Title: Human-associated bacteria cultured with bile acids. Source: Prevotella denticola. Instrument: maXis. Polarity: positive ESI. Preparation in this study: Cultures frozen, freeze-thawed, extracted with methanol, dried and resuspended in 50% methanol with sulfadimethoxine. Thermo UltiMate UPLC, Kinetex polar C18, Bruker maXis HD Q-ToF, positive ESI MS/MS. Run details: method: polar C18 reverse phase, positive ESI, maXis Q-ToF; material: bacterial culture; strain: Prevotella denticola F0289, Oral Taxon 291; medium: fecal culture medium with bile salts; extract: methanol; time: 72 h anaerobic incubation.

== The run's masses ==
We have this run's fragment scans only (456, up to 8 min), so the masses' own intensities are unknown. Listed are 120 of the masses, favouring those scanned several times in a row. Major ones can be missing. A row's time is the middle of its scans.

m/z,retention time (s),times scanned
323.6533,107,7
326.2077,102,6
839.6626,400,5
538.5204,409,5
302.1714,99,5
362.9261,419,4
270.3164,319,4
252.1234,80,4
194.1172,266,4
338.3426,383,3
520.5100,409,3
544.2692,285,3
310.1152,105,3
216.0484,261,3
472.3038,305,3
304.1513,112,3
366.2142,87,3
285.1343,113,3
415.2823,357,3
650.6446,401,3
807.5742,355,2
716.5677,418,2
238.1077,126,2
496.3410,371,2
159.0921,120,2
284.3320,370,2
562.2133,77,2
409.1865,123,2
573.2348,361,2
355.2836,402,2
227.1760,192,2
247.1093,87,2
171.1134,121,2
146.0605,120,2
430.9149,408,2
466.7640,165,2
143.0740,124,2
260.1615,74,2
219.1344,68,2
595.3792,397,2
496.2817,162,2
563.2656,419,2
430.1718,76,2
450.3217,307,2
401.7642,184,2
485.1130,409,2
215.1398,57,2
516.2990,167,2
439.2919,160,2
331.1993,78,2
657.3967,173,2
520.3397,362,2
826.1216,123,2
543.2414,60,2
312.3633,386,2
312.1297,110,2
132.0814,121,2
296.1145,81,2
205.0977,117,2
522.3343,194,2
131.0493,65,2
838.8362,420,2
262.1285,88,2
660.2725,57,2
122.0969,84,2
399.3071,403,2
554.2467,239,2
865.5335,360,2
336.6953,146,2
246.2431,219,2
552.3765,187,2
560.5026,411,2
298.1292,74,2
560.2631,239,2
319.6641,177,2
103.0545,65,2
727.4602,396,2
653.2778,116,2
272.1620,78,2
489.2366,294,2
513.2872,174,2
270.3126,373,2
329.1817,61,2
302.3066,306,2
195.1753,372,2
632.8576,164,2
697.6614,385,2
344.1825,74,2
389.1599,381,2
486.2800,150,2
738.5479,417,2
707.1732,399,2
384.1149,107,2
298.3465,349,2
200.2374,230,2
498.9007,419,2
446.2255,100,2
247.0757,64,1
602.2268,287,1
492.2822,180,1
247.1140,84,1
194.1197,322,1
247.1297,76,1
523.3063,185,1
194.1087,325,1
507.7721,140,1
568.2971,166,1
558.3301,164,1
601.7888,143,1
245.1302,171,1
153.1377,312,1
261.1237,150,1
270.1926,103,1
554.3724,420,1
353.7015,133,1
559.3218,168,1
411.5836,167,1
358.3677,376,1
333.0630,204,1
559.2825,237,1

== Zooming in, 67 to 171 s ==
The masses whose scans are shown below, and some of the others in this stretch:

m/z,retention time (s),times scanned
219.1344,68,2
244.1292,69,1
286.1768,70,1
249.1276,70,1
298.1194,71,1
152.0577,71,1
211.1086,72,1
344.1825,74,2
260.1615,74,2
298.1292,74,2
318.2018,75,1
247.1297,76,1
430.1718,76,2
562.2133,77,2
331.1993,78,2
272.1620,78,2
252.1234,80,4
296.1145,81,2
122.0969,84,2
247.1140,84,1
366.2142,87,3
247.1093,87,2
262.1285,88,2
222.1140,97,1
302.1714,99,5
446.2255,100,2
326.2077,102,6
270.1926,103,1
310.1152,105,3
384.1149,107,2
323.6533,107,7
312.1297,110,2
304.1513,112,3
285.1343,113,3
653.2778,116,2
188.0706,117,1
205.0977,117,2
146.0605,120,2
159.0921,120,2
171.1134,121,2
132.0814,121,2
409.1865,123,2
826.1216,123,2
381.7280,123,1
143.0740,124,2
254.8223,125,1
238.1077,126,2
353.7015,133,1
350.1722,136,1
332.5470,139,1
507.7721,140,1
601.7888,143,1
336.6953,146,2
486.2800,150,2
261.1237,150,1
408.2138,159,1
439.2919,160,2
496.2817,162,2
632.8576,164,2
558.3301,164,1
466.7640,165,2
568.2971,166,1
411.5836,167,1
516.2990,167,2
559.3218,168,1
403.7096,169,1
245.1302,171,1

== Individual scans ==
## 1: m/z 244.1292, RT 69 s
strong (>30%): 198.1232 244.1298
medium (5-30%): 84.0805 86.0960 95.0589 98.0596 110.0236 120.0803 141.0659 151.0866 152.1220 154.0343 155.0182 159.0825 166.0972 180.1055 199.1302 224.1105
Best ion formula, uncertain: C10H18N3O4+. A better scan would help confirm this.

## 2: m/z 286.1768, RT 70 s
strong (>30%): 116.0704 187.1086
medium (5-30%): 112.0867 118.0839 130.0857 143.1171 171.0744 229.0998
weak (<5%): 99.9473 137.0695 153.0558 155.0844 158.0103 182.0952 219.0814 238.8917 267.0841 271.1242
Best ion formula, uncertain: C13H24N3O4+. Confidence 0.59.
Chance of each structure for C13H23N3O4 [M+H]+:
- Val-Ala-Pro, CC(NC(=O)C(N)C(C)C)C(=O)N1CCCC1C(=O)O, p=0.21
- CC(C)CC(N)C(=O)NCC(=O)N1CCCC1C(=O)O, p=0.09
- Gly-Leu-Pro, CC(C)CC(NC(=O)CN)C(=O)N1CCCC1C(=O)O, p=0.09
- Gly-Ile-Pro, CCC(C)C(NC(=O)CN)C(=O)N1CCCC1C(=O)O, p=0.07
- Ala-Val-Pro, CC(N)C(=O)NC(C(=O)N1CCCC1C(=O)O)C(C)C, p=0.05
- none of these, p=0.49
Peaks:
- 112.0867 = C5H10N3+
- 116.0704 = C5H10NO2+
- 130.0857 = C6H12NO2+
- 153.0558 = C8H9O3+
- 187.1086 = C8H15N2O3+ loss of C5H9NO

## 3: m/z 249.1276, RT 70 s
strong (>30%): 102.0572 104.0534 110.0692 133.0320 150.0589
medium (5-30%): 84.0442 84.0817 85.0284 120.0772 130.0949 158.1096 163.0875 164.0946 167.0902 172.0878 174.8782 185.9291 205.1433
Likely formula C10H20N2O3S ([M+H]+, ion C10H21N2O3S+). A better scan would help confirm this. Confidence 0.73.
Chance of each structure for C10H20N2O3S [M+H]+:
- 2-(butan-2-ylcarbamoylamino)-4-methylsulfanylbutanoic acid, CCC(C)NC(=O)NC(CCSC)C(=O)O, p=0.12
- CSCCC(NC(=O)C(N)C(C)C)C(=O)O, p=0.07
- CSCCC(NC(=O)NCC(C)C)C(=O)O, p=0.06
- CSCCC(NC(=O)C(C)C(C)N)C(=O)O, p=0.03
- none of these, p=0.72
Peaks:
- 84.0442 = C4H6NO+
- 84.0817 = C5H10N+
- 85.0284 = C4H5O2+
- 104.0534 = C4H10NS+
- 133.0320 = C5H9O2S+
- 150.0589 = C5H12NO2S+ loss of C5H9NO
- 163.0875 = C9H11N2O+
- 164.0946 = C9H12N2O+•

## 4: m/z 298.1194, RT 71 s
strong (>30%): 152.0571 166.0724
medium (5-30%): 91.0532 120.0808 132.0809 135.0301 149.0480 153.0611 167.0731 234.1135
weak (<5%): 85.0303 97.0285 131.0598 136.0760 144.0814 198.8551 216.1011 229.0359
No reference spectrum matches. No confident formula. Fragments with one fitting formula: 132.0809 C9H10N+, 120.0808 C8H10N+.

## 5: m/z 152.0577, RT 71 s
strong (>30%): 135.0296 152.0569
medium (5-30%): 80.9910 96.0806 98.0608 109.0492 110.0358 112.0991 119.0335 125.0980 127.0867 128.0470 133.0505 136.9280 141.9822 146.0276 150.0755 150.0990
The ion is C5H6N5O+. A better scan would help confirm this. Confidence 0.93.
Peaks:
- 110.0358 = C4H4N3O+ loss of CH2N2
- 135.0296 = C5H3N4O+ loss of NH3
- 152.0569 = C5H6N5O+ (precursor)

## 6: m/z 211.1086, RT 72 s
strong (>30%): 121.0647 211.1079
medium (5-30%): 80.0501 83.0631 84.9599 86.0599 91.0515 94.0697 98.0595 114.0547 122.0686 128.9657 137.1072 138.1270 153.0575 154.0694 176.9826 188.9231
Likely formula C10H14N2O3 ([M+H]+, ion C10H15N2O3+). A better scan would help confirm this. Confidence 0.74.
Peaks:
- 80.0501 = C5H6N+
- 86.0599 = C4H8NO+
- 98.0595 = C5H8NO+
- 114.0547 = C5H8NO2+ loss of C5H7NO
- 121.0647 = C8H9O+ loss of C2H6N2O2
- 137.1072 = C8H13N2+ loss of C2H2O3
- 211.1079 = C10H15N2O3+ (precursor)

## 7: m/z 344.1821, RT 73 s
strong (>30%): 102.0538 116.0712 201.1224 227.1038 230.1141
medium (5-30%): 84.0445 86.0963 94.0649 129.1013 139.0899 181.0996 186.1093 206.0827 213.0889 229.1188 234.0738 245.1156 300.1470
Likely formula C15H25N3O6 ([M+H]+, ion C15H26N3O6+). Confidence 0.77.
Chance of each structure for C15H25N3O6 [M+H]+:
- Val-Glu-Pro, CC(C)C(N)C(=O)NC(CCC(=O)O)C(=O)N1CCCC1C(=O)O, p=0.10
- Glu-Val-Pro, CC(C)C(NC(=O)C(N)CCC(=O)O)C(=O)N1CCCC1C(=O)O, p=0.10
- Asp-Leu-Pro, CC(C)CC(NC(=O)C(N)CC(=O)O)C(=O)N1CCCC1C(=O)O, p=0.09
- Asp-Ile-Pro, CCC(C)C(NC(=O)C(N)CC(=O)O)C(=O)N1CCCC1C(=O)O, p=0.08
- none of these, p=0.63
Peaks:
- 84.0445 = C4H6NO+
- 86.0963 = C5H12N+
- 94.0649 = C6H8N+
- 116.0712 = C5H10NO2+
- 213.0889 = C9H13N2O4+
- 227.1038 = C10H15N2O4+
- 229.1188 = C10H17N2O4+
- 230.1141 = C9H16N3O4+
- 234.0738 = C7H12N3O6+
- 245.1156 = C13H15N3O2+•

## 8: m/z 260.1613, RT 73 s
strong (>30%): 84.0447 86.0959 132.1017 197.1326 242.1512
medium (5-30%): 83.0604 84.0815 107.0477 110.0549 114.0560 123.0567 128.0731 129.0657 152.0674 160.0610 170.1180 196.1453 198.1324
Tentatively Gln-Leu, CC(C)CC(NC(=O)C(N)CCC(N)=O)C(=O)O or a related isomer (C11H21N3O4, [M+H]+). Confidence 0.51. Likely class: Carboxylic acids and derivatives.
Peaks:
- 83.0604 = C4H7N2+
- 84.0447 = C4H6NO+
- 84.0815 = C5H10N+
- 86.0959 = C5H12N+
- 114.0560 = C5H8NO2+
- 129.0657 = C5H9N2O2+
- 132.1017 = C6H14NO2+
- 152.0674 = C3H10N3O4+
- 160.0610 = C6H10NO4+
- 170.1180 = C9H16NO2+ loss of C2H6N2O2
- 196.1453 = C10H18N3O+ loss of CH2O2 + H2O
- 242.1512 = C11H20N3O3+ loss of H2O

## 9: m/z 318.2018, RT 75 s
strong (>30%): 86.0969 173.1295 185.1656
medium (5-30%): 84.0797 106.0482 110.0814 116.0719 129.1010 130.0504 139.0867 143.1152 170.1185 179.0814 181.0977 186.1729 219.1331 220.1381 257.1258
Best ion formula, uncertain: C14H28N3O5+. Confidence 0.54.
Chance of each structure for C14H27N3O5 [M+H]+:
- Val-Leu-Ser, CC(C)CC(NC(=O)C(N)C(C)C)C(=O)NC(CO)C(=O)O, p=0.16
- Leu-Val-Ser, CC(C)CC(N)C(=O)NC(C(=O)NC(CO)C(=O)O)C(C)C, p=0.05
- Ser-Leu-Val, CC(C)CC(NC(=O)C(N)CO)C(=O)NC(C(=O)O)C(C)C, p=0.05
- Ser-Ile-Val, CCC(C)C(NC(=O)C(N)CO)C(=O)NC(C(=O)O)C(C)C, p=0.04
- Val-Ile-Ser, CCC(C)C(NC(=O)C(N)C(C)C)C(=O)NC(CO)C(=O)O, p=0.04
- none of these, p=0.66
Peaks:
- 86.0969 = C5H12N+
- 116.0719 = C5H10NO2+
- 130.0504 = C5H8NO3+
- 139.0867 = C7H11N2O+
- 170.1185 = C9H16NO2+
- 173.1295 = C8H17N2O2+
- 185.1656 = C10H21N2O+

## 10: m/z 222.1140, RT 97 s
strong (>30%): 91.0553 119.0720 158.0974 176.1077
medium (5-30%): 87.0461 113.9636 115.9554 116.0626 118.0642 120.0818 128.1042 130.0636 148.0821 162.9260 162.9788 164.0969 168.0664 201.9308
[M+H]+ of C12H15NO3; best candidate, uncertain: 2-(2-oxopropylamino)-3-phenylpropanoic acid, CC(=O)CNC(Cc1ccccc1)C(=O)O. Confidence 0.57. Likely class: Carboxylic acids and derivatives. A better scan would help confirm this.
Chance of each structure for C12H15NO3 [M+H]+:
- 2-(2-oxopropylamino)-3-phenylpropanoic acid, CC(=O)CNC(Cc1ccccc1)C(=O)O, p=0.57
- none of these, p=0.43
Peaks:
- 91.0553 = C7H7+
- 120.0818 = C8H10N+
- 158.0974 = C11H12N+ loss of CH2O2 + H2O
- 168.0664 = C8H10NO3+ loss of C4H6
- 176.1077 = C11H14NO+ loss of CH2O2

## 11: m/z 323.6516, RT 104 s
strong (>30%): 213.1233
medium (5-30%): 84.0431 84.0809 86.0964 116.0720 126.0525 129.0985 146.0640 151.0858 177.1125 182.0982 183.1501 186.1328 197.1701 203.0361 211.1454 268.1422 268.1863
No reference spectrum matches. No confident formula. Fragments with one fitting formula: 86.0964 C5H12N+, 84.0809 C5H10N+. Often a marker: 84.0809 (lysine or pipecolate immonium); isomers are possible.

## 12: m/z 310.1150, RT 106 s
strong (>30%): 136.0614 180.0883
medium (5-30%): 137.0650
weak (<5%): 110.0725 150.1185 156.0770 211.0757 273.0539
Best ion formula, uncertain: C12H16N5O5+. Confidence 0.67.
Chance of each structure for C12H15N5O5 [M+H]+:
- CC(=O)OCC1OC(n2cnc3c(N)ncnc32)C(O)C1O, p=0.10
- CC(=O)Nc1ncnc2c1ncn2C1OC(CO)C(O)C1O, p=0.03
- none of these, p=0.87
Peaks:
- 110.0725 = C5H8N3+
- 156.0770 = C6H10N3O2+

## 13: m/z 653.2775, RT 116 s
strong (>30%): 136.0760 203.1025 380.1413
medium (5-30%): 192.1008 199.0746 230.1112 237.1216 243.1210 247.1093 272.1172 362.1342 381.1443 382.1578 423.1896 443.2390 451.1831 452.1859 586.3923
Best ion formula, uncertain: C28H41N6O12+. Confidence 0.53.
Peaks:
- 136.0760 = C8H10NO+
- 199.0746 = C11H9N3O+•
- 203.1025 = C8H15N2O4+
- 243.1210 = C8H15N6O3+
- 247.1093 = C13H15N2O3+
- 380.1413 = C12H22N5O9+
- 382.1578 = C12H24N5O9+

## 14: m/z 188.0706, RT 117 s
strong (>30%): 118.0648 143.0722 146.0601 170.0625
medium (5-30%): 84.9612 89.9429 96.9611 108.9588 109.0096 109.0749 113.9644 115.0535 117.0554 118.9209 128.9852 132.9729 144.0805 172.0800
The ion is C11H10NO2+.

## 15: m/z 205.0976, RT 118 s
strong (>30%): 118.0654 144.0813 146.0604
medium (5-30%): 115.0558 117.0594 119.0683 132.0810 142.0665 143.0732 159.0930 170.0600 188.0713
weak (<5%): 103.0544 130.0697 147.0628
Neutral formula C11H12N2O2 ([M+H]+); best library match Tryptophan, SMILES NC(Cc1c[nH]c2ccccc12)C(=O)O. Belongs to Organoheterocyclic compounds / Indoles and derivatives.
Peaks:
- 118.0654 = C8H8N+ loss of C3H5NO2
- 132.0810 = C9H10N+ loss of C2H3NO2
- 142.0665 = C10H8N+ loss of CH5NO2
- 143.0732 = C10H9N+•
- 144.0813 = C10H10N+ loss of CH3NO2
- 146.0604 = C9H8NO+ loss of C2H5NO
- 159.0930 = C10H11N2+ tryptophan immonium
- 170.0600 = C11H8NO+ loss of H2O + NH3
- 188.0713 = C11H10NO2+ loss of NH3

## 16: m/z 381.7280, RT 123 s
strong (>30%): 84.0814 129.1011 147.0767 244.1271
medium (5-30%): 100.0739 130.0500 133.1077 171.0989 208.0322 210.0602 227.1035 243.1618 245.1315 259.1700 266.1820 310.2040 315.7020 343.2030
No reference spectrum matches. No confident formula. Fragments with one fitting formula: 147.0767 C5H11N2O3+, 130.0500 C5H8NO3+, 84.0814 C5H10N+. Often a marker: 84.0814 (lysine or pipecolate immonium); isomers are possible.

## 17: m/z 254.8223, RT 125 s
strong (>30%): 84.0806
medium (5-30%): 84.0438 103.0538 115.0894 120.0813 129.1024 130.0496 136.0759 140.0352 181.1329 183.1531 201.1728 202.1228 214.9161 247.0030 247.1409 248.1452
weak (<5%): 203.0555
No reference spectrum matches. No confident formula.

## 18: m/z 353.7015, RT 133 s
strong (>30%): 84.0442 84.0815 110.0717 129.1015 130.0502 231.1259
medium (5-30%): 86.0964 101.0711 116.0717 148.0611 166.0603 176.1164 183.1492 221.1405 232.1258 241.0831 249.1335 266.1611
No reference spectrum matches. No confident formula. Fragments with one fitting formula: 130.0502 C5H8NO3+, 116.0717 C5H10NO2+, 101.0711 C4H9N2O+, 86.0964 C5H12N+, 84.0815 C5H10N+, 84.0442 C4H6NO+. Often a marker: 86.0964 (leucine or isoleucine immonium), 84.0815 (lysine or pipecolate immonium), 84.0442 (glutamate or glutamine fragment); isomers are possible.

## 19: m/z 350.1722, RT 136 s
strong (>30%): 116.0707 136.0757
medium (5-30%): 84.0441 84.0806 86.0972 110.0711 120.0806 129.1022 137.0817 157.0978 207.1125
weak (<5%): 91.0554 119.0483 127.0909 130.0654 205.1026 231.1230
Tentatively Ala-Tyr-Pro, CC(N)C(=O)NC(Cc1ccc(O)cc1)C(=O)N1CCCC1C(=O)O or a related isomer (C17H23N3O5, [M+H]+). Confidence 0.52. Likely class: Carboxylic acids and derivatives.
Chance of each structure for C17H23N3O5 [M+H]+:
- Ala-Tyr-Pro, CC(N)C(=O)NC(Cc1ccc(O)cc1)C(=O)N1CCCC1C(=O)O, p=0.26
- Tyr-Ala-Pro, CC(NC(=O)C(N)Cc1ccc(O)cc1)C(=O)N1CCCC1C(=O)O, p=0.14
- none of these, p=0.60
Peaks:
- 84.0441 = C4H6NO+
- 84.0806 = C5H10N+
- 86.0972 = C5H12N+
- 110.0711 = C5H8N3+
- 116.0707 = C5H10NO2+
- 120.0806 = C8H10N+
- 129.1022 = C6H13N2O+
- 130.0654 = C9H8N+
- 136.0757 = C8H10NO+
- 157.0978 = C7H13N2O2+
- 207.1125 = C11H15N2O2+
- 231.1230 = C11H19O5+

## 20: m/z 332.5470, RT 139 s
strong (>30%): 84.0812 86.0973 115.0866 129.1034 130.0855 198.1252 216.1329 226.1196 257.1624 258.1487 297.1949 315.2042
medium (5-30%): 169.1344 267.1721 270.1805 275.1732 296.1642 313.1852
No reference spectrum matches. No confident formula. Fragments with one fitting formula: 129.1034 C6H13N2O+, 115.0866 C5H11N2O+, 86.0973 C5H12N+, 84.0812 C5H10N+. Often a marker: 86.0973 (leucine or isoleucine immonium), 84.0812 (lysine or pipecolate immonium); isomers are possible.

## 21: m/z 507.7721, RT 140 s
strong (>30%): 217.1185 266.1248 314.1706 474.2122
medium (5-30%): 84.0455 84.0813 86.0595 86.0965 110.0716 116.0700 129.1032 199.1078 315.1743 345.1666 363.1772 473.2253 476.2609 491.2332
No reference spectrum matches. No confident formula. Fragments with one fitting formula: 129.1032 C6H13N2O+, 116.0700 C5H10NO2+, 86.0965 C5H12N+, 86.0595 C4H8NO+, 84.0813 C5H10N+, 84.0455 C4H6NO+. Often a marker: 86.0965 (leucine or isoleucine immonium); isomers are possible.

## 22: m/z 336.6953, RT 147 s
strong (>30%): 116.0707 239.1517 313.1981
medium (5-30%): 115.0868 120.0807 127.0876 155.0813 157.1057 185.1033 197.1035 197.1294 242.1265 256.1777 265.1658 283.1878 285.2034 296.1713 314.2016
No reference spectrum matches. No confident formula. Fragments with one fitting formula: 127.0876 C6H11N2O+, 120.0807 C8H10N+, 116.0707 C5H10NO2+, 115.0868 C5H11N2O+. Often a marker: 120.0807 (phenylalanine immonium); isomers are possible.

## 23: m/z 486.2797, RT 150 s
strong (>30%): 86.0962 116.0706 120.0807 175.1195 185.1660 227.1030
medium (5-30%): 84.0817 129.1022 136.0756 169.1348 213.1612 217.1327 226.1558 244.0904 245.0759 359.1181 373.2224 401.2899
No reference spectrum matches. No confident formula. Fragments with one fitting formula: 169.1348 C9H17N2O+, 120.0807 C8H10N+, 116.0706 C5H10NO2+, 86.0962 C5H12N+, 84.0817 C5H10N+. Often a marker: 120.0807 (phenylalanine immonium), 86.0962 (leucine or isoleucine immonium), 84.0817 (lysine or pipecolate immonium); isomers are possible.

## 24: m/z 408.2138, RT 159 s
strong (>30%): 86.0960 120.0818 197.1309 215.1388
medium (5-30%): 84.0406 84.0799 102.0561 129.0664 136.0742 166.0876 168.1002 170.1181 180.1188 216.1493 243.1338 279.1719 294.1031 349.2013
Tentatively Glu-Ile-Phe, CCC(C)C(NC(=O)C(N)CCC(=O)O)C(=O)NC(Cc1ccccc1)C(=O)O or a related isomer (C20H29N3O6, [M+H]+). Confidence 0.52. Likely class: Polypeptides.
Peaks:
- 86.0960 = C5H12N+
- 102.0561 = C4H8NO2+
- 120.0818 = C8H10N+
- 129.0664 = C5H9N2O2+
- 166.0876 = C9H12NO2+
- 170.1181 = C9H16NO2+
- 215.1388 = C10H19N2O3+
- 216.1493 = C13H18N3+
- 243.1338 = C11H19N2O4+
- 279.1719 = C15H23N2O3+

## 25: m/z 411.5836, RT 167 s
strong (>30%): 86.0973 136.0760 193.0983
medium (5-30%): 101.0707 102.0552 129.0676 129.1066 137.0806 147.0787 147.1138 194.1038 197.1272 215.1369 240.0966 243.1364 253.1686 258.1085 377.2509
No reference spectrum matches. No confident formula. Fragments with one fitting formula: 102.0552 C4H8NO2+, 101.0707 C4H9N2O+, 86.0973 C5H12N+. Often a marker: 86.0973 (leucine or isoleucine immonium); isomers are possible.

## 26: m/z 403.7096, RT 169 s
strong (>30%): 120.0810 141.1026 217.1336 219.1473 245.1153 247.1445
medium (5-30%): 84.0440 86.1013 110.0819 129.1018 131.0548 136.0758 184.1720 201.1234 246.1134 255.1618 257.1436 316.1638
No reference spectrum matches. No confident formula. Fragments with one fitting formula: 120.0810 C8H10N+, 84.0440 C4H6NO+. Often a marker: 120.0810 (phenylalanine immonium), 84.0440 (glutamate or glutamine fragment); isomers are possible.

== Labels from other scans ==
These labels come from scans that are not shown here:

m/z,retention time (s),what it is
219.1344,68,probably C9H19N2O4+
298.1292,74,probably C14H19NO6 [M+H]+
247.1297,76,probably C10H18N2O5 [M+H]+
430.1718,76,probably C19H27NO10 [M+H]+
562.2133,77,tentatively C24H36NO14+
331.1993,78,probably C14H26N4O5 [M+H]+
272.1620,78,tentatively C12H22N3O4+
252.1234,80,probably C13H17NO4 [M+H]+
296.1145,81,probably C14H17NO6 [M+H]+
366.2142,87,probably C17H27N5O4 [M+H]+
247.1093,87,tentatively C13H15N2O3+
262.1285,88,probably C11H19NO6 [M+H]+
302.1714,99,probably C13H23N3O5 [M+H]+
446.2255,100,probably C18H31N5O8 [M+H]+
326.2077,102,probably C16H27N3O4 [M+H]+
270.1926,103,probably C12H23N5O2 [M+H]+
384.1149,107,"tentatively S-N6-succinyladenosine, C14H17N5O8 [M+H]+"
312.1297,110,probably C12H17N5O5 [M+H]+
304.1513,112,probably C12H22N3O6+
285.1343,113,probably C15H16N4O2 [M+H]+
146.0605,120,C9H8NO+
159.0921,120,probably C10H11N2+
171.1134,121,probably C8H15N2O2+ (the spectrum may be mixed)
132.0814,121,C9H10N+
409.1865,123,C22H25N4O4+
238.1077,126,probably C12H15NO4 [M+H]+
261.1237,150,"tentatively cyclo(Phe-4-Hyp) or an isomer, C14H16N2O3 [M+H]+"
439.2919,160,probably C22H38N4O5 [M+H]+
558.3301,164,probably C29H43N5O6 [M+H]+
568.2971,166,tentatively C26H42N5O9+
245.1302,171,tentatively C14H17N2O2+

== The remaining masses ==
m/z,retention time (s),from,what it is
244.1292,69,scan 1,tentatively C10H18N3O4+
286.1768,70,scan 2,tentatively C13H24N3O4+
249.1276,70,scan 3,probably C10H20N2O3S [M+H]+
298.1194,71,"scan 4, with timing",probably [M+K]+ of the molecule that gives 260.1615 (tentatively Gln-Leu or an isomer)
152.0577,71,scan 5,probably C5H6N5O+
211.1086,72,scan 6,probably C10H14N2O3 [M+H]+
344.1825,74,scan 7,probably C15H25N3O6 [M+H]+
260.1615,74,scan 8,"tentatively Gln-Leu or an isomer, C11H21N3O4 [M+H]+"
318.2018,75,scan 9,tentatively C14H28N3O5+
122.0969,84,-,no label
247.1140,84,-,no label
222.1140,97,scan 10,"tentatively 2-(2-oxopropylamino)-3-phenylpropanoic acid, C12H15NO3 [M+H]+"
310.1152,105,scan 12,tentatively C12H16N5O5+
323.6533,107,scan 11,no label
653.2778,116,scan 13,tentatively C28H41N6O12+
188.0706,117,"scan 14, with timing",probably [M+H-NH3]+ of the molecule that gives 205.0977 (putatively Tryptophan)
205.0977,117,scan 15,"putatively Tryptophan, C11H12N2O2 [M+H]+"
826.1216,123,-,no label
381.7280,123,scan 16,no label
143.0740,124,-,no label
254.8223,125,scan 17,no label
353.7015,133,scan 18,no label
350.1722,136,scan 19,"tentatively Ala-Tyr-Pro or an isomer, C17H23N3O5 [M+H]+"
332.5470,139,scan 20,no label
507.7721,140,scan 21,no label
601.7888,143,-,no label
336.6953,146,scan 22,no label
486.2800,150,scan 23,no label
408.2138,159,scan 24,"tentatively Glu-Ile-Phe or an isomer, C20H29N3O6 [M+H]+"
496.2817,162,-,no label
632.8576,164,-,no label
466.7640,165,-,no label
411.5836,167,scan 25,no label
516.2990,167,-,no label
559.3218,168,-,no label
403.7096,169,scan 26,no label

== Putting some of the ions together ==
- At 74 s, 2 masses probably come from one molecule, tentatively Gln-Leu or an isomer (C11H21N3O4): 260.1615 [M+H]+ and 298.1194 [M+K]+.
- At 117 s, 2 masses probably come from one molecule, putatively Tryptophan (C11H12N2O2): 205.0977 [M+H]+ and 188.0706 [M+H-NH3]+.